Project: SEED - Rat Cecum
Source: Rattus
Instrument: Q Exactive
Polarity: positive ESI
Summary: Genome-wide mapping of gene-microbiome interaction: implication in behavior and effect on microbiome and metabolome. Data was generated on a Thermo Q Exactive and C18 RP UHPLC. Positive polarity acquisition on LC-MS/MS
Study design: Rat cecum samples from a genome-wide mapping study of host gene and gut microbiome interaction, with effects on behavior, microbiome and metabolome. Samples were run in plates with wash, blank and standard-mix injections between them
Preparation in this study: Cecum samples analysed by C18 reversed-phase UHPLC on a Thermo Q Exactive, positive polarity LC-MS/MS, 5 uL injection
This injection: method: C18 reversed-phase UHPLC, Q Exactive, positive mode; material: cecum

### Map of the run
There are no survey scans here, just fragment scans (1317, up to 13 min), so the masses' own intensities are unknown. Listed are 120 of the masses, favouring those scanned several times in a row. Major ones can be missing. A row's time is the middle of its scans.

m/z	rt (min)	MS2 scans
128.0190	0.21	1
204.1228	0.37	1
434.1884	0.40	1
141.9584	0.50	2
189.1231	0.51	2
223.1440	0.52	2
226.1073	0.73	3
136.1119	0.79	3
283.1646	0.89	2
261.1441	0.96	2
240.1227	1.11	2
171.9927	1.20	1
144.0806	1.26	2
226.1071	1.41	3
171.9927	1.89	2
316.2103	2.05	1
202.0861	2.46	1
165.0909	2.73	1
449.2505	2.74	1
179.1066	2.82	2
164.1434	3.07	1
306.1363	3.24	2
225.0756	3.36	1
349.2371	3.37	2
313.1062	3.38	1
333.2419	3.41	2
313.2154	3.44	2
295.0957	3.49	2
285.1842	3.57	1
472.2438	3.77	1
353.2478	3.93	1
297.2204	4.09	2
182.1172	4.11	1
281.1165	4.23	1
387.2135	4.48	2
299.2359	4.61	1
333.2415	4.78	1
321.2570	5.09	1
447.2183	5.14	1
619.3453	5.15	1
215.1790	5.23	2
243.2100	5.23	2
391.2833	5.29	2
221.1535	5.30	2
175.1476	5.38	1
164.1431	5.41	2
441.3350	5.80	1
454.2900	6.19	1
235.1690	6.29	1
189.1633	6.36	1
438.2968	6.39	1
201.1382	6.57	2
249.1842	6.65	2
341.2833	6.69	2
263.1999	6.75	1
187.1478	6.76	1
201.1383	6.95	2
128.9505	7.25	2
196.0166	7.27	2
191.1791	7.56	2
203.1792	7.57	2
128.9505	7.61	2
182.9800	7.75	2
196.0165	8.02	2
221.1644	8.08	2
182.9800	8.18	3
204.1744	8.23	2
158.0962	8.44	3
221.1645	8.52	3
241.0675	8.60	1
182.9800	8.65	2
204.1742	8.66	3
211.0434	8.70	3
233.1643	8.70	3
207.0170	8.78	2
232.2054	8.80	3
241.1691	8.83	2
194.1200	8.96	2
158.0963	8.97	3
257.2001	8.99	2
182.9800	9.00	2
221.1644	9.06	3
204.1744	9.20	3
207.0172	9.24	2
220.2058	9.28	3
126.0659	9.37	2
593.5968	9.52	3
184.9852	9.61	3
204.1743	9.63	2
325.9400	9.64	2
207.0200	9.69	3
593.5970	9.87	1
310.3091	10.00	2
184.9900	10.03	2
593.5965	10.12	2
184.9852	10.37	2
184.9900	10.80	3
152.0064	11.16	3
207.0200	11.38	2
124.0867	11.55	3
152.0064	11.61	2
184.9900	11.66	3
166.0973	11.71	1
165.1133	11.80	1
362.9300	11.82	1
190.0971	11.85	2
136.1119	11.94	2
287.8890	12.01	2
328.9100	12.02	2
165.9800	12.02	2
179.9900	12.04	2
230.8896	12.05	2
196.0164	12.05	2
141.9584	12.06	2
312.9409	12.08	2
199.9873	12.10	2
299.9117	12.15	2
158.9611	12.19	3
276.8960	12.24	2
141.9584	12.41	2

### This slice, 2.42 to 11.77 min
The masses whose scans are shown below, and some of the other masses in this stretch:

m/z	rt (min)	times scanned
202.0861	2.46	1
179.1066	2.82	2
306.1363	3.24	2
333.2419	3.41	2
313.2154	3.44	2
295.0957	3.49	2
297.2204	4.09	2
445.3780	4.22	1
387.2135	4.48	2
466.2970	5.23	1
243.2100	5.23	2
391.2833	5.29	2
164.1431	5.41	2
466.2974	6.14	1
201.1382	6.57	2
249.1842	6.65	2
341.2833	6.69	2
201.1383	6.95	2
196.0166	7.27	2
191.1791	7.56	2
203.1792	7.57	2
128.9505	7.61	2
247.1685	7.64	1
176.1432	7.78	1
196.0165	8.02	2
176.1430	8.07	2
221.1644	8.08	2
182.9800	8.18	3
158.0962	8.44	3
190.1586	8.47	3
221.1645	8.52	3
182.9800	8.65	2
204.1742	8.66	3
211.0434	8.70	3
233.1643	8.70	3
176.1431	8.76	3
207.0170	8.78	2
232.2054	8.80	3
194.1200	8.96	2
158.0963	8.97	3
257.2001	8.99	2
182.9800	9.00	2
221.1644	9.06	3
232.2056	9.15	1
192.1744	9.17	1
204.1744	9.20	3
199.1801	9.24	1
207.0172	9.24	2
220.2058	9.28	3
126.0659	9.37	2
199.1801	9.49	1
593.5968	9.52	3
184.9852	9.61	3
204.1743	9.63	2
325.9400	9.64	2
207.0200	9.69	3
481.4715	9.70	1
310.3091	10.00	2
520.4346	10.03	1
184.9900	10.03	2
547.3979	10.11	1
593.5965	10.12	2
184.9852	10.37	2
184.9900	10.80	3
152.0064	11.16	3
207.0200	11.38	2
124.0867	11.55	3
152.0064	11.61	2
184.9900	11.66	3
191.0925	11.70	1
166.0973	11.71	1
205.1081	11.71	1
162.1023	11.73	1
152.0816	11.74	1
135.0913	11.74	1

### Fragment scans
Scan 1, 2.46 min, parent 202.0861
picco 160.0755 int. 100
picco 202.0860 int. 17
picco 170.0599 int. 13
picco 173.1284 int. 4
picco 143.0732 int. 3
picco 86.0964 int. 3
The ion is C12H12NO2+. Class: Indoles and derivatives.
Fragment ions: 202.0860 C12H12NO2+ (precursor); 170.0599 C11H8NO+ loss of CH4O; 160.0755 C10H10NO+ loss of C2H2O

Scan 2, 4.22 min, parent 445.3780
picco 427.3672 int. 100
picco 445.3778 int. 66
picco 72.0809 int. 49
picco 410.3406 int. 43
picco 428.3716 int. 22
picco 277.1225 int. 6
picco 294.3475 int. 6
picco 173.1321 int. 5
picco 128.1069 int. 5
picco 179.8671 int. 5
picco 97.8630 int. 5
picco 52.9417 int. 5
The ion is C28H49N2O2+.
Structure candidates, most likely first: CC(CCC(=O)NCCCCN)C1CCC2C3CCC4C=CCCC4(C)C3CC(O)C12C as [M+H]+ (in silico): 0.06; CC1CCC2(C)C(C1)C(=O)CC1C3CCC4C(CN5CC(C)CCC5C4(C)O)C3CC12 as [M+NH4]+: 0.05; CC(CCC(=O)N1CCNCC1)C1CCC2C3CCC4CC(O)CCC4(C)C3CCC12C as [M+H]+: 0.04; none of these: 0.85
Fragment ions: 445.3778 C28H49N2O2+ (precursor); 427.3672 C28H47N2O+ loss of H2O; 410.3406 C28H44NO+ loss of H2O + NH3; 173.1321 C13H17+; 128.1069 C7H14NO+; 72.0809 C4H10N+

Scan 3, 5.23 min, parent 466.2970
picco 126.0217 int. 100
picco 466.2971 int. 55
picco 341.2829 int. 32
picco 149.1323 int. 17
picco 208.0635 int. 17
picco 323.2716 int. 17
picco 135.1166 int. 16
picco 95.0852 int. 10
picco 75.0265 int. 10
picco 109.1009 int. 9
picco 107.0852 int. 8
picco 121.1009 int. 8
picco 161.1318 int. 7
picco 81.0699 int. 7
The ion is C26H44NO4S+. Class: Steroids and steroid derivatives.
Fragment ions: 466.2971 C26H44NO4S+ (precursor); 341.2829 C24H37O+ loss of C2H7NO3S; 323.2716 C24H35+; 208.0635 C7H14NO4S+; 161.1318 C12H17+; 149.1323 C11H17+; 135.1166 C10H15+; 126.0217 C2H8NO3S+; 121.1009 C9H13+; 109.1009 C8H13+; 107.0852 C8H11+; 95.0852 C7H11+; 81.0699 C6H9+; 75.0265 C3H7S+

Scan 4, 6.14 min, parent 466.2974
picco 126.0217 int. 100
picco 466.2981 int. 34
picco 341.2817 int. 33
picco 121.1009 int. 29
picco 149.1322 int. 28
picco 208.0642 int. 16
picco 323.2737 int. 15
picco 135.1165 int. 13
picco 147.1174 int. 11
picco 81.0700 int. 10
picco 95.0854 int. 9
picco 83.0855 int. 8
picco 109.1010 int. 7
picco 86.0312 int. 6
[M+H-H2O]+ of C26H45NO5S: Taurolithocholic acid, CC(CCC(=O)NCCS(=O)(=O)O)C1CCC2C3CCC4CC(O)CCC4(C)C3CCC12C, or an isomer much like it. Class: Steroids and steroid derivatives.
Structure candidates for C26H45NO5S [M+H-H2O]+, most likely first: Taurolithocholic acid, CC(CCC(=O)NCCS(=O)(=O)O)C1CCC2C3CCC4CC(O)CCC4(C)C3CCC12C: 0.24; CC(CCC(=O)NCCS(=O)(=O)O)C1CCC2C3CCC4CC(O)CCC4(C)C3CC(C)C12: 0.03; none of these: 0.73
Fragment ions: 466.2981 C26H44NO4S+ (precursor); 323.2737 C24H35+; 208.0642 C7H14NO4S+; 149.1322 C11H17+; 147.1174 C11H15+; 135.1165 C10H15+; 126.0217 C2H8NO3S+; 121.1009 C9H13+; 109.1010 C8H13+; 95.0854 C7H11+; 83.0855 C6H11+; 81.0700 C6H9+

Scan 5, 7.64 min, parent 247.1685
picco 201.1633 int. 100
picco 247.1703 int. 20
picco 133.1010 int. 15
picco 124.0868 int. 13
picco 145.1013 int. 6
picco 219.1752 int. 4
Likely formula C16H22O2 ([M+H]+, ion C16H23O2+).
Structure candidates for C16H22O2 [M+H]+, most likely first: 2-[4-[(1R,2R)-2-methylcyclohexyl]phenyl]propanoic acid, CC(C(=O)O)c1ccc(C2CCCCC2C)cc1: 0.12; none of these: 0.88
Fragment ions: 247.1703 C16H23O2+ (precursor); 201.1633 C15H21+ loss of CH2O2; 145.1013 C11H13+ loss of C5H10O2; 133.1010 C10H13+ loss of C6H10O2

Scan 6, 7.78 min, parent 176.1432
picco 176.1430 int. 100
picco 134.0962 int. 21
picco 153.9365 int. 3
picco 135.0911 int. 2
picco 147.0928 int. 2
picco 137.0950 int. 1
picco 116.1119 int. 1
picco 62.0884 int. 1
The ion is C12H18N+.
Fragment ions: 176.1430 C12H18N+ (precursor); 134.0962 C9H12N+ loss of C3H6

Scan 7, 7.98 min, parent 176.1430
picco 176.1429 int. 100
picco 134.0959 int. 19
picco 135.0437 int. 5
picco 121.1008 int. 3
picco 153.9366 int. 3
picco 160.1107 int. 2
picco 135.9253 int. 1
The ion is C12H18N+.
Fragment ions: 176.1429 C12H18N+ (precursor); 134.0959 C9H12N+ loss of C3H6; 121.1008 C9H13+ loss of C3H5N

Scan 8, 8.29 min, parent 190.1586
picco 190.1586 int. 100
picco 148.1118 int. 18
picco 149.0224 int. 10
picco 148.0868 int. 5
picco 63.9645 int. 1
The ion is C13H20N+.
Structure candidates for C13H19N [M+H]+, most likely first: 3,3-dimethyl-6-propan-2-yl-1,2-dihydroindole, CC(C)c1ccc2c(c1)NCC2(C)C: 0.04; 2-methyl-8-propan-2-yl-1,2,3,4-tetrahydroquinoline, CC1CCc2cccc(C(C)C)c2N1: 0.04; 3,3-dimethyl-7-propan-2-yl-1,2-dihydroindole, CC(C)c1cccc2c1NCC2(C)C: 0.04; none of these: 0.88
Fragment ions: 190.1586 C13H20N+ (precursor); 148.1118 C10H14N+ loss of C3H6

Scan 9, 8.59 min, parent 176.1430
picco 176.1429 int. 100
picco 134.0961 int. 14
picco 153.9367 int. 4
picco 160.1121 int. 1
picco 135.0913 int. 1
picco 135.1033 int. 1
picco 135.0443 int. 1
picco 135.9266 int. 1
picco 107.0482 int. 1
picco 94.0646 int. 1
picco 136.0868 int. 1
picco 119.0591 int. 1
The ion is C12H18N+.
Fragment ions: 176.1429 C12H18N+ (precursor); 160.1121 C11H14N+ loss of CH4; 134.0961 C9H12N+ loss of C3H6; 94.0646 C6H8N+ loss of C6H10

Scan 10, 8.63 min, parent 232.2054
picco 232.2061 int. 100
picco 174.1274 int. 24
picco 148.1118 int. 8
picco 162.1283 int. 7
The ion is C16H26N+.
Fragment ions: 232.2061 C16H26N+ (precursor); 174.1274 C12H16N+ loss of C4H10; 162.1283 C11H16N+ loss of C5H10; 148.1118 C10H14N+ loss of C6H12

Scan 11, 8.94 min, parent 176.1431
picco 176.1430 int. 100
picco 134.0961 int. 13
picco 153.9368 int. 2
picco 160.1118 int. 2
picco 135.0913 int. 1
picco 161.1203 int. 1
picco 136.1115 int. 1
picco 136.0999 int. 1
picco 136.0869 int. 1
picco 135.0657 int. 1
The ion is C12H18N+.
Fragment ions: 176.1430 C12H18N+ (precursor); 160.1118 C11H14N+ loss of CH4; 136.1115 C9H14N+ loss of C3H4; 134.0961 C9H12N+ loss of C3H6

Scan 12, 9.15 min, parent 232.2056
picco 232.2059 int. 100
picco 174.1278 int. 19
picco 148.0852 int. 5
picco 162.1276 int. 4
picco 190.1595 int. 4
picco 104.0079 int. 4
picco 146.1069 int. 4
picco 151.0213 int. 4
The ion is C16H26N+.
Fragment ions: 232.2059 C16H26N+ (precursor); 190.1595 C13H20N+ loss of C3H6; 174.1278 C12H16N+ loss of C4H10; 162.1276 C11H16N+ loss of C5H10

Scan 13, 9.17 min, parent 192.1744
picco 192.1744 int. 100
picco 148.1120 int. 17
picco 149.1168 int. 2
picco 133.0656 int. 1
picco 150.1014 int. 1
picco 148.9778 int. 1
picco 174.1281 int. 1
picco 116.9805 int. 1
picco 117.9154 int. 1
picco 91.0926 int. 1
The ion is C13H22N+.
Fragment ions: 192.1744 C13H22N+ (precursor); 148.1120 C10H14N+ loss of C3H8

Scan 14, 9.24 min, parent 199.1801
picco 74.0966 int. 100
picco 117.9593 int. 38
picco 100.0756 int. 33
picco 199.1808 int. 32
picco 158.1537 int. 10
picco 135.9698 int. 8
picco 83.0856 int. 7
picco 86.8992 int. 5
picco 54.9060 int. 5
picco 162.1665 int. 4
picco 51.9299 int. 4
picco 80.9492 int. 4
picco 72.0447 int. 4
Likely formula C11H22N2O ([M+H]+, ion C11H23N2O+). Class: Organic carbonic acids and derivatives.
Structure candidates for C11H22N2O [M+H]+, most likely first: 3-cyclohexyl-1,1-diethylurea, CCN(CC)C(=O)NC1CCCCC1: 0.35; none of these: 0.65
Fragment ions: 199.1808 C11H23N2O+ (precursor); 158.1537 C9H20NO+ loss of C2H3N; 100.0756 C5H10NO+ loss of C6H13N; 83.0856 C6H11+ loss of C5H12N2O; 74.0966 C4H12N+ loss of C7H11NO

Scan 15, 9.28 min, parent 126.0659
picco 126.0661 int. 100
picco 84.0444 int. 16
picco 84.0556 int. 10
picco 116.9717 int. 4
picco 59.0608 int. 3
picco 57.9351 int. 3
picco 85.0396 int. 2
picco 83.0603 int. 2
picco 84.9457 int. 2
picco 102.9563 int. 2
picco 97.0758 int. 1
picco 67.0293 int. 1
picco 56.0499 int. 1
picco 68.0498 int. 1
Likely formula C5H7N3O ([M+H]+, ion C5H8N3O+).
Structure candidates for C5H7N3O [M+H]+, most likely first: 2-amino-4-hydroxy-6-methylpyrimidine, Cc1cc(O)nc(N)n1: 0.48; none of these: 0.52
Fragment ions: 126.0661 C5H8N3O+ (precursor); 85.0396 C3H5N2O+ loss of C2H3N; 84.0556 C3H6N3+ loss of C2H2O; 84.0444 C4H6NO+ loss of CH2N2; 83.0603 C4H7N2+ loss of HNCO; 68.0498 C4H6N+ loss of CH2N2O; 67.0293 C3H3N2+ loss of C2H5NO; 59.0608 C2H7N2+ loss of C3HNO; 56.0499 C3H6N+ loss of C2H2N2O

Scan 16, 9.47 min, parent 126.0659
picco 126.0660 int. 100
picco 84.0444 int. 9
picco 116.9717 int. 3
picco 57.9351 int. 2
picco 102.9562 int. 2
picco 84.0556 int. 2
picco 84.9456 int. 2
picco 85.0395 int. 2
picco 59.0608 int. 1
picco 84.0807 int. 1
Likely formula C5H7N3O ([M+H]+, ion C5H8N3O+).
Structure candidates for C5H7N3O [M+H]+, most likely first: 2-amino-4-hydroxy-6-methylpyrimidine, Cc1cc(O)nc(N)n1: 0.48; none of these: 0.52
Fragment ions: 126.0660 C5H8N3O+ (precursor); 85.0395 C3H5N2O+ loss of C2H3N; 84.0556 C3H6N3+ loss of C2H2O; 84.0444 C4H6NO+ loss of CH2N2; 59.0608 C2H7N2+ loss of C3HNO

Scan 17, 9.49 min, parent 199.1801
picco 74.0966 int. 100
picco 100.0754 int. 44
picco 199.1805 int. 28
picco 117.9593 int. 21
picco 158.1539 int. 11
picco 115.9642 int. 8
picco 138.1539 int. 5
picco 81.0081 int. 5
Likely formula C11H22N2O ([M+H]+, ion C11H23N2O+). Class: Organic carbonic acids and derivatives.
Structure candidates for C11H22N2O [M+H]+, most likely first: 3-cyclohexyl-1,1-diethylurea, CCN(CC)C(=O)NC1CCCCC1: 0.35; none of these: 0.65
Fragment ions: 199.1805 C11H23N2O+ (precursor); 158.1539 C9H20NO+ loss of C2H3N; 100.0754 C5H10NO+ loss of C6H13N; 74.0966 C4H12N+ loss of C7H11NO

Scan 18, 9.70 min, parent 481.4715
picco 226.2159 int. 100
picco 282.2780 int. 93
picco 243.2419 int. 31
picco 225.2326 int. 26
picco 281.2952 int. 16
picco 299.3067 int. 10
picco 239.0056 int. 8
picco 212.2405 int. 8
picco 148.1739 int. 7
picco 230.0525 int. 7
Likely formula C30H60N2O2 ([M+H]+, ion C30H61N2O2+).
Structure candidates for C30H60N2O2 [M+H]+, most likely first: CCCCCCCCCCCCCCCC(=O)NCCNC(=O)CCCCCCCCCCC (in silico): 0.18; none of these: 0.82
Fragment ions: 282.2780 C18H36NO+ loss of C12H25NO; 281.2952 C18H37N2+; 243.2419 C14H31N2O+; 226.2159 C14H28NO+; 225.2326 C14H29N2+

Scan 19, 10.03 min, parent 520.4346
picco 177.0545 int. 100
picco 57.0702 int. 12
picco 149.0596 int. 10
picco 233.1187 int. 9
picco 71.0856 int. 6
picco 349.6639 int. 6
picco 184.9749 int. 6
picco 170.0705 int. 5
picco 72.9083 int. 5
Likely formula C32H54O4 ([M+NH4]+, ion C32H58NO4+).
Fragment ions: 177.0545 C10H9O3+; 149.0596 C9H9O2+; 71.0856 C5H11+; 57.0702 C4H9+

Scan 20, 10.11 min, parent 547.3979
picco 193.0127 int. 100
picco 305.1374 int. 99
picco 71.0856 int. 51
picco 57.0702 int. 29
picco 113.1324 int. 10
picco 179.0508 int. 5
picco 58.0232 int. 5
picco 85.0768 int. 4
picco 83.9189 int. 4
The ion is C33H55O6+.
Fragment ions: 305.1374 C17H21O5+; 193.0127 C9H5O5+; 113.1324 C8H17+; 71.0856 C5H11+; 57.0702 C4H9+

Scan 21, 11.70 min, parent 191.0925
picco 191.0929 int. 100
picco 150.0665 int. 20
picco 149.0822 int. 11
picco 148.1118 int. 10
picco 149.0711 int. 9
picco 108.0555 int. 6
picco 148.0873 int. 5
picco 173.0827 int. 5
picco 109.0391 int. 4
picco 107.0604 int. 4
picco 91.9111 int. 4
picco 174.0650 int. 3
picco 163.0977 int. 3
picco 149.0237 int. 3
The ion is C9H11N4O+.
Fragment ions: 191.0929 C9H11N4O+ (precursor); 174.0650 C9H8N3O+ loss of NH3; 173.0827 C9H9N4+ loss of H2O; 163.0977 C8H11N4+ loss of CO; 150.0665 C7H8N3O+ loss of C2H3N; 149.0822 C7H9N4+ loss of C2H2O; 149.0711 C8H9N2O+ loss of CH2N2; 148.0873 C8H10N3+ loss of HNCO; 109.0391 C5H5N2O+ loss of C4H6N2; 108.0555 C5H6N3+ loss of C4H5NO; 107.0604 C6H7N2+ loss of C3H4N2O

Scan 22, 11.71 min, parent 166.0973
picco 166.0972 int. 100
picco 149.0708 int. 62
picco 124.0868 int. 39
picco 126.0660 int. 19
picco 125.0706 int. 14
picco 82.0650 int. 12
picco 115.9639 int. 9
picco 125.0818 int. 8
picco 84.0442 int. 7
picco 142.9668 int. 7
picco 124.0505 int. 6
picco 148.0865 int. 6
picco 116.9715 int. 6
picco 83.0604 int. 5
The ion is C8H12N3O+.
Fragment ions: 166.0972 C8H12N3O+ (precursor); 149.0708 C8H9N2O+ loss of NH3; 148.0865 C8H10N3+ loss of H2O; 126.0660 C5H8N3O+ loss of C3H4; 125.0706 C6H9N2O+ loss of C2H3N; 124.0868 C6H10N3+ loss of C2H2O; 124.0505 C5H6N3O+ loss of C3H6; 84.0442 C4H6NO+ loss of C4H6N2; 83.0604 C4H7N2+ loss of C4H5NO; 82.0650 C5H8N+ loss of C3H4N2O

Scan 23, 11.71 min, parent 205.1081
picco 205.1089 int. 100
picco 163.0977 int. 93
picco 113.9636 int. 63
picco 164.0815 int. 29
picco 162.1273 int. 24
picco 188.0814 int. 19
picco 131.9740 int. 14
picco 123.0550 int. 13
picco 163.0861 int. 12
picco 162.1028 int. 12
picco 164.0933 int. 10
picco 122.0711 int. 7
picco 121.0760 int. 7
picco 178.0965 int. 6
The ion is C10H13N4O+. Another ion of the same compound would help confirm this.
Fragment ions: 205.1089 C10H13N4O+ (precursor); 188.0814 C10H10N3O+ loss of NH3; 178.0965 C9H12N3O+ loss of HCN; 164.0933 C9H12N2O+•; 164.0815 C8H10N3O+ loss of C2H3N; 163.0977 C8H11N4+ loss of C2H2O; 163.0861 C9H11N2O+ loss of CH2N2; 162.1028 C9H12N3+ loss of HNCO; 123.0550 C6H7N2O+ loss of C4H6N2; 122.0711 C6H8N3+ loss of C4H5NO; 121.0760 C7H9N2+ loss of C3H4N2O

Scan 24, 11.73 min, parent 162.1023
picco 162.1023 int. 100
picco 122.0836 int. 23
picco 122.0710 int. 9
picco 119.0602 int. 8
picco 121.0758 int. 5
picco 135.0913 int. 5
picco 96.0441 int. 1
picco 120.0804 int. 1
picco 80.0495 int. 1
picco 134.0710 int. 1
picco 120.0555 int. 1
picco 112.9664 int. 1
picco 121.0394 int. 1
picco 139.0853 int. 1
The ion is C9H12N3+.
Fragment ions: 162.1023 C9H12N3+ (precursor); 135.0913 C8H11N2+ loss of HCN; 134.0710 C7H8N3+ loss of C2H4; 122.0836 C7H10N2+•; 122.0710 C6H8N3+ loss of C3H4; 121.0758 C7H9N2+ loss of C2H3N; 120.0804 C8H10N+ loss of CH2N2; 119.0602 C7H7N2+ loss of C2H5N; 80.0495 C5H6N+ loss of C4H6N2

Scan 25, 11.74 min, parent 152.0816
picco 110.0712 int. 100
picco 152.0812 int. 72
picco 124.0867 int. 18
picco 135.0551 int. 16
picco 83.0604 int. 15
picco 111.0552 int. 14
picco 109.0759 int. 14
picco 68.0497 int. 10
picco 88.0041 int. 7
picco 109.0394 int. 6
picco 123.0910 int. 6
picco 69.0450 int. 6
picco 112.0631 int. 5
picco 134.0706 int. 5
The ion is C7H10N3O+.
Fragment ions: 152.0812 C7H10N3O+ (precursor); 135.0551 C7H7N2O+ loss of NH3; 134.0706 C7H8N3+ loss of H2O; 124.0867 C6H10N3+ loss of CO; 111.0552 C5H7N2O+ loss of C2H3N; 110.0712 C5H8N3+ loss of C2H2O; 109.0759 C6H9N2+ loss of HNCO; 109.0394 C5H5N2O+ loss of C2H5N; 83.0604 C4H7N2+ loss of C3H3NO; 69.0450 C3H5N2+ loss of C4H5NO; 68.0497 C4H6N+ loss of C3H4N2O

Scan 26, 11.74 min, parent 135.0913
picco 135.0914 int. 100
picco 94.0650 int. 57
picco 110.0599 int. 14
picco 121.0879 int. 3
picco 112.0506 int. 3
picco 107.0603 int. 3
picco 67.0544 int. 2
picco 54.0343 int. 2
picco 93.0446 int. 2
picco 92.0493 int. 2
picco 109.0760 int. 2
The ion is C8H11N2+.
Fragment ions: 135.0914 C8H11N2+ (precursor); 107.0603 C6H7N2+ loss of C2H4; 94.0650 C6H8N+ loss of C2H3N; 67.0544 C5H7+ loss of C3H4N2; 54.0343 C3H4N+ loss of C5H7N

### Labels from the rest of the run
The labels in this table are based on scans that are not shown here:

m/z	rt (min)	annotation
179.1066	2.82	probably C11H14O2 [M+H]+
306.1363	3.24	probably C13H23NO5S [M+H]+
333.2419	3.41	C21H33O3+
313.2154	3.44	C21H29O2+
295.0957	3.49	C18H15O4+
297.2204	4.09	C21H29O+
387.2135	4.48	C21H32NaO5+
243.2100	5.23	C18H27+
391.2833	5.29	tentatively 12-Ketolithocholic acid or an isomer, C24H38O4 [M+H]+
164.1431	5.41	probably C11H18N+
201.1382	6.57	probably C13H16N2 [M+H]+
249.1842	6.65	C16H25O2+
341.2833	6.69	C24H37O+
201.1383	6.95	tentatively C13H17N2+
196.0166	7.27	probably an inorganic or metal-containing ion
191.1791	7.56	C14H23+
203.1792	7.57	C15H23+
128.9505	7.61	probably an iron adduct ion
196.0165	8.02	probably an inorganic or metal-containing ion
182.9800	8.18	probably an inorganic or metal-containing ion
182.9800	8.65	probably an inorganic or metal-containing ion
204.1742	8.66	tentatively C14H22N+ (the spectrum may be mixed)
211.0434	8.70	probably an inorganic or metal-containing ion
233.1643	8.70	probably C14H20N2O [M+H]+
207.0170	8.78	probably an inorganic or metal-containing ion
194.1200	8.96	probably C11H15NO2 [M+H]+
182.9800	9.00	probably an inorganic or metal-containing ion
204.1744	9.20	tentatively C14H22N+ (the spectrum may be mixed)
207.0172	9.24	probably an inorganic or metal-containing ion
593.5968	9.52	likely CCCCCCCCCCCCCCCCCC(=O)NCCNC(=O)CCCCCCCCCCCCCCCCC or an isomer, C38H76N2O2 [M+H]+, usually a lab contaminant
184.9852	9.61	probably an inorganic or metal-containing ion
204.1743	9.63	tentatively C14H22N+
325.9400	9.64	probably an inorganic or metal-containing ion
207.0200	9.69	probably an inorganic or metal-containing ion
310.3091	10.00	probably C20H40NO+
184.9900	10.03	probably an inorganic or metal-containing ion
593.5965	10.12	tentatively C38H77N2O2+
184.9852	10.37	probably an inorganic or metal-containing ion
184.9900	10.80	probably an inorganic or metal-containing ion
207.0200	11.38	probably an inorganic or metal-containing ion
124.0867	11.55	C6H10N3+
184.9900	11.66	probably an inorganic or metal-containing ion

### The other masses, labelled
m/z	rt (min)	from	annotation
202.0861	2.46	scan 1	C12H12NO2+
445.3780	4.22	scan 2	C28H49N2O2+
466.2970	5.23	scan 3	C26H44NO4S+
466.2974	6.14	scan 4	Taurolithocholic acid or an isomer, C26H45NO5S [M+H-H2O]+
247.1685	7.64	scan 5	probably C16H22O2 [M+H]+
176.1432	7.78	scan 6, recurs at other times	C12H18N+ (perhaps background, or a peak's tail)
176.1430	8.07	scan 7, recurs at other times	C12H18N+ (perhaps background, or a peak's tail)
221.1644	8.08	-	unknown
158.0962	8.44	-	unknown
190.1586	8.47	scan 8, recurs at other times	C13H20N+ (perhaps background, or a peak's tail)
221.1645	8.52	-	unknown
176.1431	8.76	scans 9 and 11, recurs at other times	C12H18N+ (perhaps background, or a peak's tail)
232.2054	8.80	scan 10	C16H26N+
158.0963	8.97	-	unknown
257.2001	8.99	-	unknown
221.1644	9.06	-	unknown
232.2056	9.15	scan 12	C16H26N+
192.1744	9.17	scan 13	C13H22N+
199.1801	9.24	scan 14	probably C11H22N2O [M+H]+
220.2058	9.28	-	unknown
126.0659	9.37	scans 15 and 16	probably C5H7N3O [M+H]+
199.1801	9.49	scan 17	probably C11H22N2O [M+H]+
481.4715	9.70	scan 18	probably C30H60N2O2 [M+H]+
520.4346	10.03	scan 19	probably C32H54O4 [M+NH4]+
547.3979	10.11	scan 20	C33H55O6+
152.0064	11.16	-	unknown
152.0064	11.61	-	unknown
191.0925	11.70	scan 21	C9H11N4O+
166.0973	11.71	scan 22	C8H12N3O+
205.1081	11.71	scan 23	probably C10H13N4O+
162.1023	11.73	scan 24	C9H12N3+
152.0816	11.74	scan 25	C7H10N3O+
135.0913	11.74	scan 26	C8H11N2+